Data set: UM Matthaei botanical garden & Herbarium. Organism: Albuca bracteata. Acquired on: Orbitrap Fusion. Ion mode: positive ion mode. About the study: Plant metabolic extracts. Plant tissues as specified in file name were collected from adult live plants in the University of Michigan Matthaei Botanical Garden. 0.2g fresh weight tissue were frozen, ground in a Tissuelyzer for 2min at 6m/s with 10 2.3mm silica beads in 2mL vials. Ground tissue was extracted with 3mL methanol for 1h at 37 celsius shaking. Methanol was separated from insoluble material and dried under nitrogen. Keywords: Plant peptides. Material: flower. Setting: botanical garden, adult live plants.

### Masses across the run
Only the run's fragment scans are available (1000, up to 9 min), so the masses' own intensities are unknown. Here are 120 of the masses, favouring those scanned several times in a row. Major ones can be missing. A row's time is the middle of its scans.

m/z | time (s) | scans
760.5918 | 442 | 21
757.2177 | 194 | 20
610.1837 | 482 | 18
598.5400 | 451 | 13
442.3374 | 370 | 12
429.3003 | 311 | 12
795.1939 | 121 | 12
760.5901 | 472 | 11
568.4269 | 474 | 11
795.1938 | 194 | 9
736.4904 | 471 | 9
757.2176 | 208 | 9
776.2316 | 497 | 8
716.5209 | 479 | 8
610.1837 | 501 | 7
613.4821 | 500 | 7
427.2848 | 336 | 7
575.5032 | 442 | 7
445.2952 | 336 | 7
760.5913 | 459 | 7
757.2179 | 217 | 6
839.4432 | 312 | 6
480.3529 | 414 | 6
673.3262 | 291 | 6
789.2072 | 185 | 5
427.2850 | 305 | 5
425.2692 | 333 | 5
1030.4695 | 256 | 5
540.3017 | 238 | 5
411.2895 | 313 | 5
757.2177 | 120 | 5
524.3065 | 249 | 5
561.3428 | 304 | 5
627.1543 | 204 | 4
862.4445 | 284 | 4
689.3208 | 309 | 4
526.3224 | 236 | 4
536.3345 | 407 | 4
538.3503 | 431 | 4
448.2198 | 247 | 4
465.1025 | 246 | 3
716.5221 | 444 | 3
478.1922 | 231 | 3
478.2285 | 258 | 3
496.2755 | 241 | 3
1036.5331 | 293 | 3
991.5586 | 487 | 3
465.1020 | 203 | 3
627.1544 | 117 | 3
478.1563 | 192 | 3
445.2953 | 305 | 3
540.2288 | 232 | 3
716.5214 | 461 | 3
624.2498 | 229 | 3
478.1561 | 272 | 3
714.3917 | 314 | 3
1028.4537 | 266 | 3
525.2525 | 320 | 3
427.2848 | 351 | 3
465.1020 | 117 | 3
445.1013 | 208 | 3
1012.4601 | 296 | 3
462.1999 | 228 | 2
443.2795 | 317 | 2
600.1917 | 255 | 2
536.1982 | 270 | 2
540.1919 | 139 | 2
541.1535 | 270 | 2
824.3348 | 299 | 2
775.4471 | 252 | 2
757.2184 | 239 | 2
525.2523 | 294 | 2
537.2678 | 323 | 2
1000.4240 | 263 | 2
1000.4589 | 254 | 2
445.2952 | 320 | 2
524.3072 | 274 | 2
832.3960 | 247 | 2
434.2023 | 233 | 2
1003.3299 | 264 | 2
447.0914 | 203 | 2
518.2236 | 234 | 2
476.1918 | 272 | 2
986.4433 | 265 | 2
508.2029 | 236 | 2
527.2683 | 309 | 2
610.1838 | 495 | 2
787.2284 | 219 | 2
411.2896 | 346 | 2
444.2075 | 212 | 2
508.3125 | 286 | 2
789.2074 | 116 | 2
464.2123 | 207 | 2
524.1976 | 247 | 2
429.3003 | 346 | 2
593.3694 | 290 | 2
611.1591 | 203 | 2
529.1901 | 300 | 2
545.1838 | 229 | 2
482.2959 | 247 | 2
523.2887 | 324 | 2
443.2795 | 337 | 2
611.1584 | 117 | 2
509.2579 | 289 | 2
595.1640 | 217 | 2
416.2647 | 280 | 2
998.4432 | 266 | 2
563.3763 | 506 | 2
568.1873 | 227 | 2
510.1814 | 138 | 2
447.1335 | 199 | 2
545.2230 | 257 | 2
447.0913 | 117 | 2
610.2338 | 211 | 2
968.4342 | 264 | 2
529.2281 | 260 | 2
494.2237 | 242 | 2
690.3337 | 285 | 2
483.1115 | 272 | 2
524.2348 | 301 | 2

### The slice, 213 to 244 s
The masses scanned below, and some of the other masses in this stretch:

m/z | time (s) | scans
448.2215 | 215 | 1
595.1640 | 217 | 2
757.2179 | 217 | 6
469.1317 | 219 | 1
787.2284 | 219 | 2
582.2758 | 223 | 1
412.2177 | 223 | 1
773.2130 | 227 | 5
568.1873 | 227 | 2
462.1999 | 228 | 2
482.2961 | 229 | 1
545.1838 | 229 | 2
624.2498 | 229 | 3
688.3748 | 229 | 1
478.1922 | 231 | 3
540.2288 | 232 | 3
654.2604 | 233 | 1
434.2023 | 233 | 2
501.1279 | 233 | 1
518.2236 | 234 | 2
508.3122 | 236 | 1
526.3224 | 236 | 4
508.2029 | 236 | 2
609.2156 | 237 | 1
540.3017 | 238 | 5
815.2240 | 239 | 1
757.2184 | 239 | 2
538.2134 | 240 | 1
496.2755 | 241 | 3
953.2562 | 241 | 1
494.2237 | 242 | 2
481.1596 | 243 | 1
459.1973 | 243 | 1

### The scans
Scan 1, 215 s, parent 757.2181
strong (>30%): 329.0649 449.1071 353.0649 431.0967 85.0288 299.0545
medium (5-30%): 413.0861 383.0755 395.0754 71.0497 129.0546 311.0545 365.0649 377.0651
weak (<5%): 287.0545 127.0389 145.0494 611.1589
The ion is C33H41O20+. Confidence 1.00. Likely class: Flavonoids.
Peak assignments:
- 449.1071 C21H21O11+
- 431.0967 C21H19O10+
- 413.0861 C21H17O9+
- 395.0754 C21H15O8+
- 383.0755 C20H15O8+
- 377.0651 C21H13O7+
- 365.0649 C20H13O7+
- 353.0649 C19H13O7+
- 329.0649 C17H13O7+
- 311.0545 C17H11O6+
- 299.0545 C16H11O6+
- 129.0546 C6H9O3+
- 85.0288 C4H5O2+
- 71.0497 C4H7O+

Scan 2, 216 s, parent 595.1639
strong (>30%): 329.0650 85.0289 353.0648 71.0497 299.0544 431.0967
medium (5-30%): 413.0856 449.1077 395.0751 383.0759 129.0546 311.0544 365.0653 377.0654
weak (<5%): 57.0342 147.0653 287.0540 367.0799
The ion is C27H31O15+. Confidence 1.00.
Peak assignments:
- 449.1077 C21H21O11+
- 431.0967 C21H19O10+
- 413.0856 C21H17O9+
- 383.0759 C20H15O8+
- 353.0648 C19H13O7+
- 329.0650 C17H13O7+
- 311.0544 C17H11O6+
- 299.0544 C16H11O6+
- 129.0546 C6H9O3+
- 85.0289 C4H5O2+
- 71.0497 C4H7O+

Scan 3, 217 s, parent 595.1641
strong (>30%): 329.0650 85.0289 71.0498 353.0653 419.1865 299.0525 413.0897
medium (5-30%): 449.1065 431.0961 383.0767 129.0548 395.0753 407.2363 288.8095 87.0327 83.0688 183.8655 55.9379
Tentative composition C27H31O15+. Confidence 0.88. Likely class: Flavonoids.
Peak assignments:
- 449.1065 C21H21O11+
- 431.0961 C21H19O10+
- 383.0767 C20H15O8+
- 353.0653 C19H13O7+
- 329.0650 C17H13O7+
- 129.0548 C6H9O3+
- 85.0289 C4H5O2+
- 71.0498 C4H7O+

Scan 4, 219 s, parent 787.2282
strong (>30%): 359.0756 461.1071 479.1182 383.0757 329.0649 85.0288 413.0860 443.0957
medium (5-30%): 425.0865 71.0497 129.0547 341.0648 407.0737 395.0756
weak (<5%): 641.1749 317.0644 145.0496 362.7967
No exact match. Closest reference: a known compound, CC1OC(OC2C(c3c(O)cc(OC4OC(CO)C(O)C(O)C4O)c4c(=O)cc(-c5ccc(O)cc5)oc34)OC(CO)C(O)C2O)C(O)C(O)C1O ([M+H]+ 741.2237), shifted by +46.0055 (+CH2O2). Formula C34H42O21, [M+H]+. The link is tentative.
Peak assignments:
- 641.1749 C28H33O17+
- 479.1182 C22H23O12+
- 461.1071 C22H21O11+
- 443.0957 C22H19O10+
- 425.0865 C22H17O9+
- 413.0860 C21H17O9+
- 395.0756 C21H15O8+
- 383.0757 C20H15O8+
- 359.0756 C18H15O8+
- 341.0648 C18H13O7+
- 329.0649 C17H13O7+
- 317.0644 C16H13O7+
- 129.0547 C6H9O3+
- 85.0288 C4H5O2+
- 71.0497 C4H7O+

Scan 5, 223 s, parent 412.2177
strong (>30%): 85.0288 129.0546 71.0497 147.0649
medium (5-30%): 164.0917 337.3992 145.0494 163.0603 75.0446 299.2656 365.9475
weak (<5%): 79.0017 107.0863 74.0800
Likely formula C17H30O10 ([M+NH4]+, ion C17H34NO10+). Confidence 0.97.
Peak assignments:
- 164.0917 C6H14NO4+
- 163.0603 C6H11O5+
- 147.0649 C6H11O4+
- 145.0494 C6H9O4+
- 129.0546 C6H9O3+
- 107.0863 C8H11+
- 85.0288 C4H5O2+
- 75.0446 C3H7O2+
- 71.0497 C4H7O+
Structure candidates for C17H30O10 [M+NH4]+, most likely first:
- C=C(C)CCOC1OC(COC2OC(C)C(O)C(O)C2O)C(O)C(O)C1O (in silico) (0.11)
- C=CC(C)(C)OC1OC(COC2OC(C)C(O)C(O)C2O)C(O)C(O)C1O (0.06)
- C=C(C)CCOC1OC(CO)C(O)C(O)C1OC1OC(C)C(O)C(O)C1O (in silico) (0.04)
- not listed (0.79)

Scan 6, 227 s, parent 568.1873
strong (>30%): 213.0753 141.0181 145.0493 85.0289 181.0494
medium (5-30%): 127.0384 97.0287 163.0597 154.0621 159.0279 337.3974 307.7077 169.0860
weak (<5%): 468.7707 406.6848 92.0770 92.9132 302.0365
Likely formula C22H30O16 ([M+NH4]+, ion C22H34NO16+). Confidence 0.99. Likely class: Tannins.
Peak assignments:
- 302.0365 C7H12NO12+
- 213.0753 C10H13O5+
- 181.0494 C9H9O4+
- 169.0860 C9H13O3+
- 163.0597 C6H11O5+
- 154.0621 C8H10O3+•
- 145.0493 C6H9O4+
- 141.0181 C6H5O4+
- 127.0384 C6H7O3+
- 97.0287 C5H5O2+
- 85.0289 C4H5O2+

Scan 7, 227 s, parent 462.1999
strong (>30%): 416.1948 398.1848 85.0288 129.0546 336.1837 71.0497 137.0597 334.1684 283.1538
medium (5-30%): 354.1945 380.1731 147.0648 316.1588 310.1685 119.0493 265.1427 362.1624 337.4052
Candidate ion formulas, none certain: C19H33N3O8P+, score 0.15; C17H36NO11S+, score 0.12. Losses from the precursor: CH2O2 to 416.1948, CH2O2 + H2O to 398.1848. Small ions: 85.0288 C4H5O2+, 71.0497 C4H7O+.

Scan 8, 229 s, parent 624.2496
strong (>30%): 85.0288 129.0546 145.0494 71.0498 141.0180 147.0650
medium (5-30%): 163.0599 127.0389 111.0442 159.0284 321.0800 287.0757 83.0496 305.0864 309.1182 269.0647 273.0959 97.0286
Likely formula C26H38O16 ([M+NH4]+, ion C26H42NO16+). Confidence 0.99.
Peak assignments:
- 309.1182 C12H21O9+
- 305.0864 C12H17O9+
- 287.0757 C12H15O8+
- 273.0959 C12H17O7+
- 269.0647 C12H13O7+
- 163.0599 C6H11O5+
- 159.0284 C6H7O5+
- 147.0650 C6H11O4+
- 145.0494 C6H9O4+
- 141.0180 C6H5O4+
- 129.0546 C6H9O3+
- 127.0389 C6H7O3+
- 111.0442 C6H7O2+
- 97.0286 C5H5O2+
- 85.0288 C4H5O2+
- 83.0496 C5H7O+
- 71.0498 C4H7O+

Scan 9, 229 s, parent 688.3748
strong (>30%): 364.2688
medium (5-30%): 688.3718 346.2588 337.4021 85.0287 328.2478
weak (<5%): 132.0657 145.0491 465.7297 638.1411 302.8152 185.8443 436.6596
The ion is C30H58NO16+. Confidence 0.91.
Peak assignments:
- 688.3718 C30H58NO16+ precursor
- 364.2688 C18H38NO6+
- 346.2588 C18H36NO5+
- 328.2478 C18H34NO4+
- 145.0491 C6H9O4+
- 132.0657 C5H10NO3+
- 85.0287 C4H5O2+

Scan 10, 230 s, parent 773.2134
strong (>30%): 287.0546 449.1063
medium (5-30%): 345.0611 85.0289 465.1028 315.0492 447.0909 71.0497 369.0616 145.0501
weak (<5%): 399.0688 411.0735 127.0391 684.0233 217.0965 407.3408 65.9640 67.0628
Kaempferol 3-sophoroside-7-glucoside, O=c1c(OC2OC(CO)C(O)C(O)C2OC2OC(CO)C(O)C(O)C2O)c(-c2ccc(O)cc2)oc2cc(OC3OC(CO)C(O)C(O)C3O)cc(O)c12 or a close isomer (C33H40O21, [M+H]+). Confidence 0.98. Likely class: Flavonoids.
Peak assignments:
- 465.1028 C21H21O12+
- 449.1063 C21H21O11+
- 447.0909 C21H19O11+
- 411.0735 C21H15O9+
- 369.0616 C19H13O8+
- 345.0611 C17H13O8+
- 315.0492 C16H11O7+
- 287.0546 C15H11O6+
- 145.0501 C6H9O4+
- 127.0391 C6H7O3+
- 85.0289 C4H5O2+
- 71.0497 C4H7O+
Structure candidates for C33H40O21 [M+H]+, most likely first:
- Kaempferol 3-sophoroside-7-glucoside, O=c1c(OC2OC(CO)C(O)C(O)C2OC2OC(CO)C(O)C(O)C2O)c(-c2ccc(O)cc2)oc2cc(OC3OC(CO)C(O)C(O)C3O)cc(O)c12 (0.19)
- Kaempferol 3-sophorotrioside, O=c1c(OC2OC(CO)C(O)C(O)C2OC2OC(CO)C(O)C(O)C2OC2OC(CO)C(O)C(O)C2O)c(-c2ccc(O)cc2)oc2cc(O)cc(O)c12 (0.05)
- O=c1c(OC2OC(CO)C(OC3OC(CO)C(O)C(O)C3O)C(O)C2O)c(-c2ccc(O)cc2)oc2cc(OC3OC(CO)C(O)C(O)C3O)cc(O)c12 (0.04)
- O=c1c(OC2OC(CO)C(O)C(O)C2O)c(-c2ccc(O)cc2)oc2cc(OC3OC(CO)C(O)C(O)C3OC3OC(CO)C(O)C(O)C3O)cc(O)c12 (0.03)
- not listed (0.69)

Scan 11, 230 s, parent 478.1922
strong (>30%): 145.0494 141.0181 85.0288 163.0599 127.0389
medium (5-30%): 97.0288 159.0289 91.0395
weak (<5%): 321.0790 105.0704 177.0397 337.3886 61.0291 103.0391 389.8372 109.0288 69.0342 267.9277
Level 3: related to the [M+NH4]+ ion of Phenylethyl primeveroside, OC1COC(OCC2OC(OCCc3ccccc3)C(O)C(O)C2O)C(O)C1O, with +CO2 (+43.9898 Da). Formula C20H28O12, [M+NH4]+. The scaffold is a hypothesis.
Peak assignments:
- 177.0397 C6H9O6+
- 163.0599 C6H11O5+
- 159.0289 C6H7O5+
- 145.0494 C6H9O4+
- 141.0181 C6H5O4+
- 127.0389 C6H7O3+
- 109.0288 C6H5O2+
- 105.0704 C8H9+
- 103.0391 C4H7O3+
- 97.0288 C5H5O2+
- 85.0288 C4H5O2+

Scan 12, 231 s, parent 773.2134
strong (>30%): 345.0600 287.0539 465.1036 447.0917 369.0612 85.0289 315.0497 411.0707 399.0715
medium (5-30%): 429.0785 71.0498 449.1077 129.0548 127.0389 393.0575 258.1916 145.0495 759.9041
Likely formula C33H40O21 ([M+H]+, ion C33H41O21+). Confidence 0.97. Likely class: Flavonoids.
Peak assignments:
- 465.1036 C21H21O12+
- 449.1077 C21H21O11+
- 447.0917 C21H19O11+
- 411.0707 C21H15O9+
- 399.0715 C20H15O9+
- 369.0612 C19H13O8+
- 345.0600 C17H13O8+
- 315.0497 C16H11O7+
- 287.0539 C15H11O6+
- 145.0495 C6H9O4+
- 129.0548 C6H9O3+
- 127.0389 C6H7O3+
- 85.0289 C4H5O2+
- 71.0498 C4H7O+

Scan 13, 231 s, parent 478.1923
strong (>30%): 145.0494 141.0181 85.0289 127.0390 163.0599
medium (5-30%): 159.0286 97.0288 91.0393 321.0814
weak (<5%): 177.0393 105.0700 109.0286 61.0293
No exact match. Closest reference: Phenylethyl primeveroside, OC1COC(OCC2OC(OCCc3ccccc3)C(O)C(O)C2O)C(O)C1O ([M+NH4]+ 434.2021), shifted by +43.9898 (+CO2). Ion C20H32NO12+, neutral C20H28O12. Likely change: a carboxyl group added. The link is tentative.
Peak assignments:
- 177.0393 C6H9O6+
- 163.0599 C6H11O5+
- 159.0286 C6H7O5+
- 145.0494 C6H9O4+
- 141.0181 C6H5O4+
- 127.0390 C6H7O3+
- 109.0286 C6H5O2+
- 105.0700 C8H9+
- 97.0288 C5H5O2+
- 85.0289 C4H5O2+

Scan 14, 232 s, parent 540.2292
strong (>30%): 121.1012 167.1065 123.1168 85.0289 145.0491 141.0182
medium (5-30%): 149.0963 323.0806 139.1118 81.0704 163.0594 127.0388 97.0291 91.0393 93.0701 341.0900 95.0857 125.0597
Likely formula C22H34O14 ([M+NH4]+, ion C22H38NO14+). Confidence 0.98.
Peak assignments:
- 323.0806 C8H19O13+
- 167.1065 C10H15O2+
- 163.0594 C6H11O5+
- 149.0963 C10H13O+
- 145.0491 C6H9O4+
- 141.0182 C6H5O4+
- 139.1118 C9H15O+
- 127.0388 C6H7O3+
- 125.0597 C7H9O2+
- 123.1168 C9H15+
- 121.1012 C9H13+
- 97.0291 C5H5O2+
- 95.0857 C7H11+
- 93.0701 C7H9+
- 91.0393 C3H7O3+
- 85.0289 C4H5O2+
- 81.0704 C6H9+

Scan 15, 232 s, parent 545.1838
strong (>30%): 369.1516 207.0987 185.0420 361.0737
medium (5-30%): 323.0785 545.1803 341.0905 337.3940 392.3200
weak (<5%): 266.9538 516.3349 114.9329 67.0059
Elutes with scan 14, and together they fit one molecule, C22H34O14, as [M+NH4]+ there and [M+Na]+ here. That would make the ion C22H34NaO14+.
Peak assignments:
- 545.1803 C22H34NaO14+ precursor
- 369.1516 C16H26NaO8+
- 361.0737 C12H18NaO11+
- 207.0987 C10H16NaO3+
- 185.0420 C6H10NaO5+

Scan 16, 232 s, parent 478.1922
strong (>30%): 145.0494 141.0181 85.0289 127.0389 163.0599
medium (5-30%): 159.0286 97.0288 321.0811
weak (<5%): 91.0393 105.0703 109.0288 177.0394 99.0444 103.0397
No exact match. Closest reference: Phenylethyl primeveroside, OC1COC(OCC2OC(OCCc3ccccc3)C(O)C(O)C2O)C(O)C1O ([M+NH4]+ 434.2021), shifted by +43.9898 (+CO2). Formula C20H28O12, [M+NH4]+. The formula is firmer than the structure.
Peak assignments:
- 177.0394 C6H9O6+
- 163.0599 C6H11O5+
- 159.0286 C6H7O5+
- 145.0494 C6H9O4+
- 141.0181 C6H5O4+
- 127.0389 C6H7O3+
- 109.0288 C6H5O2+
- 105.0703 C8H9+
- 103.0397 C4H7O3+
- 99.0444 C5H7O2+
- 97.0288 C5H5O2+
- 85.0289 C4H5O2+

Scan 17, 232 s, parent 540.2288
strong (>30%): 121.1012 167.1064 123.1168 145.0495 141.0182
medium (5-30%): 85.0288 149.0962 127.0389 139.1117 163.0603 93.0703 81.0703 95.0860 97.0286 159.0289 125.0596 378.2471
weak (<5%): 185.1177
Likely formula C22H34O14 ([M+NH4]+, ion C22H38NO14+). Confidence 0.99.
Peak assignments:
- 378.2471 C18H36NO7+
- 185.1177 C10H17O3+
- 167.1064 C10H15O2+
- 163.0603 C6H11O5+
- 159.0289 C6H7O5+
- 149.0962 C10H13O+
- 145.0495 C6H9O4+
- 141.0182 C6H5O4+
- 139.1117 C9H15O+
- 127.0389 C6H7O3+
- 125.0596 C7H9O2+
- 123.1168 C9H15+
- 121.1012 C9H13+
- 97.0286 C5H5O2+
- 95.0860 C7H11+
- 93.0703 C7H9+
- 85.0288 C4H5O2+
- 81.0703 C6H9+

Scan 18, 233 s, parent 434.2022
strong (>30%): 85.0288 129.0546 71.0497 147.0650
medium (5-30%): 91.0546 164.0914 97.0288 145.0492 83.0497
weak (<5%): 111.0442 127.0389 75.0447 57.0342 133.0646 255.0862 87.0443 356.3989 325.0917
Likely formula C19H28O10 ([M+NH4]+, ion C19H32NO10+). Confidence 1.00. Likely class: Organooxygen compounds.
Peak assignments:
- 164.0914 C6H14NO4+
- 147.0650 C6H11O4+
- 145.0492 C6H9O4+
- 129.0546 C6H9O3+
- 127.0389 C6H7O3+
- 111.0442 C6H7O2+
- 97.0288 C5H5O2+
- 91.0546 C7H7+
- 85.0288 C4H5O2+
- 83.0497 C5H7O+
- 75.0447 C3H7O2+
- 71.0497 C4H7O+
Structure candidates for C19H28O10 [M+NH4]+, most likely first:
- hydrangeifolin I, CC1OC(OCC2OC(OCc3ccccc3)C(O)C(O)C2O)C(O)C(O)C1O (0.15)
- CC1OC(OC2C(OCc3ccccc3)OC(CO)C(O)C2O)C(O)C(O)C1O (0.12)
- not listed (0.73)

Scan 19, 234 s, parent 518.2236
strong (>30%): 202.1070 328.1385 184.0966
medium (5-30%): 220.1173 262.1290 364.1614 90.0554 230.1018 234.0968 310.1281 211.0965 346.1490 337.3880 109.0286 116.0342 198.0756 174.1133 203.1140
The ion is C23H36NO12+. Confidence 0.99.
Peak assignments:
- 364.1614 C15H26NO9+
- 346.1490 C15H24NO8+
- 328.1385 C15H22NO7+
- 310.1281 C15H20NO6+
- 262.1290 C11H20NO6+
- 234.0968 C9H16NO6+
- 230.1018 C10H16NO5+
- 220.1173 C9H18NO5+
- 211.0965 C11H15O4+
- 202.1070 C9H16NO4+
- 198.0756 C9H12NO4+
- 184.0966 C9H14NO3+
- 174.1133 C8H16NO3+
- 116.0342 C4H6NO3+
- 109.0286 C6H5O2+
- 90.0554 C3H8NO2+

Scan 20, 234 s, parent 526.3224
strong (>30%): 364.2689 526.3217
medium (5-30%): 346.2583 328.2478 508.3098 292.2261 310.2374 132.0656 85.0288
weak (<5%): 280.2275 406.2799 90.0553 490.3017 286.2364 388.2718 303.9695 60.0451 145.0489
The ion is C24H48NO11+. Confidence 0.99.
Peak assignments:
- 526.3217 C24H48NO11+ precursor
- 508.3098 C24H46NO10+ loss of H2O
- 406.2799 C20H40NO7+
- 364.2689 C18H38NO6+
- 346.2583 C18H36NO5+
- 328.2478 C18H34NO4+
- 280.2275 C17H30NO2+
- 132.0656 C5H10NO3+
- 85.0288 C4H5O2+

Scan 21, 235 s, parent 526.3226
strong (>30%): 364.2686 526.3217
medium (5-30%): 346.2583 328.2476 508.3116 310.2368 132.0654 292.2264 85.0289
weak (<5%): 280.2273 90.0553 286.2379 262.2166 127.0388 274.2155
Likely formula C24H47NO11 ([M+H]+, ion C24H48NO11+). Confidence 0.98. Likely class: Fatty Acyls.
Peak assignments:
- 526.3217 C24H48NO11+ precursor
- 508.3116 C24H46NO10+ loss of H2O
- 364.2686 C18H38NO6+
- 346.2583 C18H36NO5+
- 328.2476 C18H34NO4+
- 132.0654 C5H10NO3+
- 85.0289 C4H5O2+

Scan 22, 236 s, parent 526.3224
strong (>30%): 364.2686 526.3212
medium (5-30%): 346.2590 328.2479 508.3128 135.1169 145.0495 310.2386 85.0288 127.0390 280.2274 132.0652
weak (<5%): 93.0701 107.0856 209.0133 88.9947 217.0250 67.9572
Likely formula C24H47NO11 ([M+H]+, ion C24H48NO11+). Confidence 0.96. Likely class: Fatty Acyls.
Peak assignments:
- 526.3212 C24H48NO11+ precursor
- 508.3128 C24H46NO10+ loss of H2O
- 364.2686 C18H38NO6+
- 346.2590 C18H36NO5+
- 328.2479 C18H34NO4+
- 280.2274 C17H30NO2+
- 145.0495 C6H9O4+
- 135.1169 C10H15+
- 132.0652 C5H10NO3+
- 127.0390 C6H7O3+
- 107.0856 C8H11+
- 93.0701 C7H9+
- 85.0288 C4H5O2+

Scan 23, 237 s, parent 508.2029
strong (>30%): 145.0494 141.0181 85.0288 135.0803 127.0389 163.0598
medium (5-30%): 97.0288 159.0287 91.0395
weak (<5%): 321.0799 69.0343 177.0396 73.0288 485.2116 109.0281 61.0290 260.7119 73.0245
Likely formula C21H30O13 ([M+NH4]+, ion C21H34NO13+). Confidence 0.99.
Peak assignments:
- 163.0598 C6H11O5+
- 159.0287 C6H7O5+
- 145.0494 C6H9O4+
- 141.0181 C6H5O4+
- 135.0803 C9H11O+
- 127.0389 C6H7O3+
- 97.0288 C5H5O2+
- 91.0395 C3H7O3+
- 85.0288 C4H5O2+

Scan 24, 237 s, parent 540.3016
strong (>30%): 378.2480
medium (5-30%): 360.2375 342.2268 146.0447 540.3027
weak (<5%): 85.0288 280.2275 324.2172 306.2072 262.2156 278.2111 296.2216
Likely formula C24H45NO12 ([M+H]+, ion C24H46NO12+). Confidence 0.91. Likely class: Fatty Acyls.
Peak assignments:
- 540.3027 C24H46NO12+ precursor
- 378.2480 C18H36NO7+
- 360.2375 C18H34NO6+
- 342.2268 C18H32NO5+
- 280.2275 C17H30NO2+
- 146.0447 C5H8NO4+
- 85.0288 C4H5O2+

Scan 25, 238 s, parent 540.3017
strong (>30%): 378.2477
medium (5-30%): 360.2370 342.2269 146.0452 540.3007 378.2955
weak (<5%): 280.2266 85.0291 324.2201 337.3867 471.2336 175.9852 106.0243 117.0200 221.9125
Likely formula C24H45NO12 ([M+H]+, ion C24H46NO12+). Confidence 0.91. Likely class: Fatty Acyls.
Peak assignments:
- 540.3007 C24H46NO12+ precursor
- 378.2477 C18H36NO7+
- 360.2370 C18H34NO6+
- 342.2269 C18H32NO5+
- 280.2266 C17H30NO2+
- 146.0452 C5H8NO4+

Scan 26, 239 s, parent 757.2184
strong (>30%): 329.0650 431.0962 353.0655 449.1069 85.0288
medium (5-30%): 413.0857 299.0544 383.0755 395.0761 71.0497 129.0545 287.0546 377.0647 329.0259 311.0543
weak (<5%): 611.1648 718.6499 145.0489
The ion is C33H41O20+. Confidence 1.00. Likely class: Flavonoids.
Peak assignments:
- 449.1069 C21H21O11+
- 431.0962 C21H19O10+
- 413.0857 C21H17O9+
- 395.0761 C21H15O8+
- 383.0755 C20H15O8+
- 377.0647 C21H13O7+
- 353.0655 C19H13O7+
- 329.0650 C17H13O7+
- 311.0543 C17H11O6+
- 299.0544 C16H11O6+
- 287.0546 C15H11O6+
- 129.0545 C6H9O3+
- 85.0288 C4H5O2+
- 71.0497 C4H7O+

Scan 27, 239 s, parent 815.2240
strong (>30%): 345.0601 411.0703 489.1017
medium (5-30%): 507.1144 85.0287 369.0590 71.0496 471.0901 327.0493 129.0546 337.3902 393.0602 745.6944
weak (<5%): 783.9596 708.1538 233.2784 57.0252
Likely formula C35H42O22 ([M+H]+, ion C35H43O22+). Confidence 0.85. Likely class: Flavonoids.
Peak assignments:
- 507.1144 C23H23O13+
- 489.1017 C23H21O12+
- 411.0703 C21H15O9+
- 393.0602 C21H13O8+
- 369.0590 C19H13O8+
- 345.0601 C17H13O8+
- 327.0493 C17H11O7+
- 129.0546 C6H9O3+
- 85.0287 C4H5O2+
- 71.0496 C4H7O+

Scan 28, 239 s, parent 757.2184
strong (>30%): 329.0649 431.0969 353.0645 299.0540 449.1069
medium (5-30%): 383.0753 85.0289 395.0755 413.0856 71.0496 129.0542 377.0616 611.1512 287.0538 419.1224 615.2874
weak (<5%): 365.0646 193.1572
The ion is C33H41O20+. Confidence 1.00. Likely class: Flavonoids.
Peak assignments:
- 449.1069 C21H21O11+
- 431.0969 C21H19O10+
- 413.0856 C21H17O9+
- 395.0755 C21H15O8+
- 383.0753 C20H15O8+
- 365.0646 C20H13O7+
- 353.0645 C19H13O7+
- 329.0649 C17H13O7+
- 299.0540 C16H11O6+
- 129.0542 C6H9O3+
- 85.0289 C4H5O2+
- 71.0496 C4H7O+

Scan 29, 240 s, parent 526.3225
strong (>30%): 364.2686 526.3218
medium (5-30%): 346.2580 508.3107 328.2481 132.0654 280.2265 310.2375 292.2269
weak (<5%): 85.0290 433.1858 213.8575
Likely formula C24H47NO11 ([M+H]+, ion C24H48NO11+). Confidence 0.98. Likely class: Fatty Acyls.
Peak assignments:
- 526.3218 C24H48NO11+ precursor
- 508.3107 C24H46NO10+ loss of H2O
- 364.2686 C18H38NO6+
- 346.2580 C18H36NO5+
- 328.2481 C18H34NO4+
- 280.2265 C17H30NO2+
- 132.0654 C5H10NO3+

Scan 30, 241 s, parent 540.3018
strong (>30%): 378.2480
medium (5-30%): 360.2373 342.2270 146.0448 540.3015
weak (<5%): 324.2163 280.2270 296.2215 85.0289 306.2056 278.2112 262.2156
Likely formula C24H45NO12 ([M+H]+, ion C24H46NO12+). Confidence 0.91. Likely class: Fatty Acyls.
Peak assignments:
- 540.3015 C24H46NO12+ precursor
- 378.2480 C18H36NO7+
- 360.2373 C18H34NO6+
- 342.2270 C18H32NO5+
- 146.0448 C5H8NO4+

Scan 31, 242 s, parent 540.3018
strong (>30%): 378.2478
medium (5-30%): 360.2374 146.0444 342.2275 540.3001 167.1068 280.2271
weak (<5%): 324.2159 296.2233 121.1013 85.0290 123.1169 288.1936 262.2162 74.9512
Likely formula C24H45NO12 ([M+H]+, ion C24H46NO12+). Confidence 0.91. Likely class: Fatty Acyls.
Peak assignments:
- 540.3001 C24H46NO12+ precursor
- 378.2478 C18H36NO7+
- 360.2374 C18H34NO6+
- 342.2275 C18H32NO5+
- 280.2271 C17H30NO2+
- 167.1068 C10H15O2+
- 146.0444 C5H8NO4+

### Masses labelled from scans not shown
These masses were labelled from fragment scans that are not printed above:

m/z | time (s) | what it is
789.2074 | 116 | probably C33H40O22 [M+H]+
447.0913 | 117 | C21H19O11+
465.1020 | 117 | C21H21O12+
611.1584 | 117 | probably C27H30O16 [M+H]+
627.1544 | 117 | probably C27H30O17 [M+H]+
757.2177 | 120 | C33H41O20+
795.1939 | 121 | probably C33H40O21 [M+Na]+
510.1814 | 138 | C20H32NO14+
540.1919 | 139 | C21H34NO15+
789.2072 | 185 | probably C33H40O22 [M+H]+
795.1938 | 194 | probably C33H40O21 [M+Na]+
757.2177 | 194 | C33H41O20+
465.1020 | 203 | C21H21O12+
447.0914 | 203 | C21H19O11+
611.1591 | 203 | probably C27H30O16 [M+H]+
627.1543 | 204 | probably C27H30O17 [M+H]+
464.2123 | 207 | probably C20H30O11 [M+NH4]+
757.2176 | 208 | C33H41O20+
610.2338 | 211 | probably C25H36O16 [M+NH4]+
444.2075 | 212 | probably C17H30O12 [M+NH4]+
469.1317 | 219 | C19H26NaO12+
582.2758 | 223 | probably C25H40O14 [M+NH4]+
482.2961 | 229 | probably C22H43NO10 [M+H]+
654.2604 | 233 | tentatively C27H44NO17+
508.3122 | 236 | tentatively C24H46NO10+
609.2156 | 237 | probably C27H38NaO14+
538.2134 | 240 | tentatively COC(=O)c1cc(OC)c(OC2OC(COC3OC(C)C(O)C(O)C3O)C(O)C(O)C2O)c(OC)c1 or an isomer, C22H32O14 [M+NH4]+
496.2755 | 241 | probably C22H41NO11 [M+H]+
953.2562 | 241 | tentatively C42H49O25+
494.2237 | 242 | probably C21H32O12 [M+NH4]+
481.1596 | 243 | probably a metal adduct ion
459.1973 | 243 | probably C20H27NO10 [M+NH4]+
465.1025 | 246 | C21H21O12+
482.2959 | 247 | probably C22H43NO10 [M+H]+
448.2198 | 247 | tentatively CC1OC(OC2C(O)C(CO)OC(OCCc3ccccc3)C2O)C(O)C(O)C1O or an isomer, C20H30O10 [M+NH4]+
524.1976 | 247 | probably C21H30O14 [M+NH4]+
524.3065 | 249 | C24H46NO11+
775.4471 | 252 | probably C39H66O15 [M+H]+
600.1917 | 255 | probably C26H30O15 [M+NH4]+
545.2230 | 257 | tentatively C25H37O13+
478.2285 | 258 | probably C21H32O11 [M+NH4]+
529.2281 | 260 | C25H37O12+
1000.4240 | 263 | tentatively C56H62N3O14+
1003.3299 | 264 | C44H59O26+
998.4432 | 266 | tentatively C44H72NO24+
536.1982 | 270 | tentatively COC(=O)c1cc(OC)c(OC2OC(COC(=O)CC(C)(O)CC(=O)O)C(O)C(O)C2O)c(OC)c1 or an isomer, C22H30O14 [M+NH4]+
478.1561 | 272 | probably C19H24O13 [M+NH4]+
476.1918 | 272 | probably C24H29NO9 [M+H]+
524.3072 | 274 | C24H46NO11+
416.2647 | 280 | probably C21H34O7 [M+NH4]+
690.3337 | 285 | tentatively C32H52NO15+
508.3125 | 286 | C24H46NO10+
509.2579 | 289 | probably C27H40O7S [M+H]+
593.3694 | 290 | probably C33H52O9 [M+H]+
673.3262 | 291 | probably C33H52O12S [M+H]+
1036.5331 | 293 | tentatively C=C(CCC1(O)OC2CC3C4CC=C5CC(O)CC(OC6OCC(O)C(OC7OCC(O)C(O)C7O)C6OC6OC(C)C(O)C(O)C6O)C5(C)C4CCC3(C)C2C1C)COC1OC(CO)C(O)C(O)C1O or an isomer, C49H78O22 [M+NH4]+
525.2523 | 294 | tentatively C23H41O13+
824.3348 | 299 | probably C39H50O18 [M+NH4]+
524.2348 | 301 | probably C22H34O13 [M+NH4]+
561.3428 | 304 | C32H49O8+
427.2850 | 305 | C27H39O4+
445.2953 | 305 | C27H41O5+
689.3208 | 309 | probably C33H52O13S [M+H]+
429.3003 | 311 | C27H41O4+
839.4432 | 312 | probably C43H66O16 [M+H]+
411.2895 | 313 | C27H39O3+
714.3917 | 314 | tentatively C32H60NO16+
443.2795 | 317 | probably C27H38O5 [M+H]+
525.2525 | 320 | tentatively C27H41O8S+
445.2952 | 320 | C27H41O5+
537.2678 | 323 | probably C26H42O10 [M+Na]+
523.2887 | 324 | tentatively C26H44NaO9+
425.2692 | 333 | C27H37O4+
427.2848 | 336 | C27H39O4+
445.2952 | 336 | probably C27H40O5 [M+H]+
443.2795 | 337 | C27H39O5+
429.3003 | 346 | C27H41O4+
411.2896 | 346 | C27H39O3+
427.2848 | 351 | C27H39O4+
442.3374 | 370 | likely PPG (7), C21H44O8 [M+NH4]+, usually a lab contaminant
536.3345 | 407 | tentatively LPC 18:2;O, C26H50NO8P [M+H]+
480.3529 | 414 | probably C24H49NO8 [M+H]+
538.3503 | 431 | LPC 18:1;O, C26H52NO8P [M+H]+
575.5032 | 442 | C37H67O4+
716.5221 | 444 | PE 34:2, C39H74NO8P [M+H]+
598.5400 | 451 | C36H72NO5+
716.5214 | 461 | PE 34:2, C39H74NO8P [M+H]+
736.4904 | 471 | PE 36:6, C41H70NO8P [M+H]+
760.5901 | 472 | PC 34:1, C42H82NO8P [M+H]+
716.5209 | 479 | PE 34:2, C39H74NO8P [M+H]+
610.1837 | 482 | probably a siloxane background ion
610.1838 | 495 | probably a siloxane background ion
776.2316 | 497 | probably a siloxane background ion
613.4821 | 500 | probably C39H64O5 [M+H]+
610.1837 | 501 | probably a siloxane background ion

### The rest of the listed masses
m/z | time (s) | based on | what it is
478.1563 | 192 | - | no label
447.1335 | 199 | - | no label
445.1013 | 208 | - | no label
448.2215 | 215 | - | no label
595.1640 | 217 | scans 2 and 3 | C27H31O15+
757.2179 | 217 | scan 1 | C33H41O20+
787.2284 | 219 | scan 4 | probably C34H42O21 [M+H]+
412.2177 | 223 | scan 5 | probably C17H30O10 [M+NH4]+
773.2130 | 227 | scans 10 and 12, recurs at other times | Kaempferol 3-sophoroside-7-glucoside or an isomer, C33H40O21 [M+H]+ (perhaps background, or a peak's tail)
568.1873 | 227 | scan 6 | probably C22H30O16 [M+NH4]+
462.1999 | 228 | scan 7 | no label
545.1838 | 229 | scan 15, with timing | probably [M+Na]+ of the molecule that gives 540.2288 (C22H34O14)
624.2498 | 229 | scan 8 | probably C26H38O16 [M+NH4]+
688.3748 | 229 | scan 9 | C30H58NO16+
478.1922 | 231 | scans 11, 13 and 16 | probably C20H28O12 [M+NH4]+
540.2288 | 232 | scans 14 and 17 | probably C22H34O14 [M+NH4]+
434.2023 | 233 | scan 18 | probably C19H28O10 [M+NH4]+
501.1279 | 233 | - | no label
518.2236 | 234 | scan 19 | C23H36NO12+
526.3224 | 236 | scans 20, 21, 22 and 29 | probably C24H47NO11 [M+H]+
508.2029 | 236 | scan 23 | probably C21H30O13 [M+NH4]+
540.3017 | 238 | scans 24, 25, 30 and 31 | probably C24H45NO12 [M+H]+
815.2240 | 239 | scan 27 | probably C35H42O22 [M+H]+
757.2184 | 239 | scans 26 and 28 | C33H41O20+
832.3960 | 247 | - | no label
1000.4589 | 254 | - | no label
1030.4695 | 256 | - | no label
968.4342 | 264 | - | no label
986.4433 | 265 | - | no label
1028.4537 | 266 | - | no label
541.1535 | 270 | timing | probably [M+Na]+ of the molecule that gives 536.1982 (C22H30O14)
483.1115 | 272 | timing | probably [M+Na]+ of the molecule that gives 478.1561 (C19H24O13)
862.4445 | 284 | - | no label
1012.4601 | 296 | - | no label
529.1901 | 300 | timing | probably [M+Na]+ of the molecule that gives 524.2348 (C22H34O13)
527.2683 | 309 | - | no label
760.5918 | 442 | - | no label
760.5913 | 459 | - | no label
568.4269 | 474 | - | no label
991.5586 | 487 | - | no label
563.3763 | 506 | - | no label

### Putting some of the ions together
- At 232 s, 2 masses probably come from one molecule, C22H34O14: 540.2288 [M+NH4]+ and 545.1838 [M+Na]+.
- At 270 s, 2 masses probably come from one molecule, tentatively COC(=O)c1cc(OC)c(OC2OC(COC(=O)CC(C)(O)CC(=O)O)C(O)C(O)C2O)c(OC)c1 or an isomer (C22H30O14): 536.1982 [M+NH4]+ and 541.1535 [M+Na]+.
- At 272 s, 2 masses probably come from one molecule, C19H24O13: 478.1561 [M+NH4]+ and 483.1115 [M+Na]+.
- At 301 s, 2 masses probably come from one molecule, C22H34O13: 524.2348 [M+NH4]+ and 529.1901 [M+Na]+.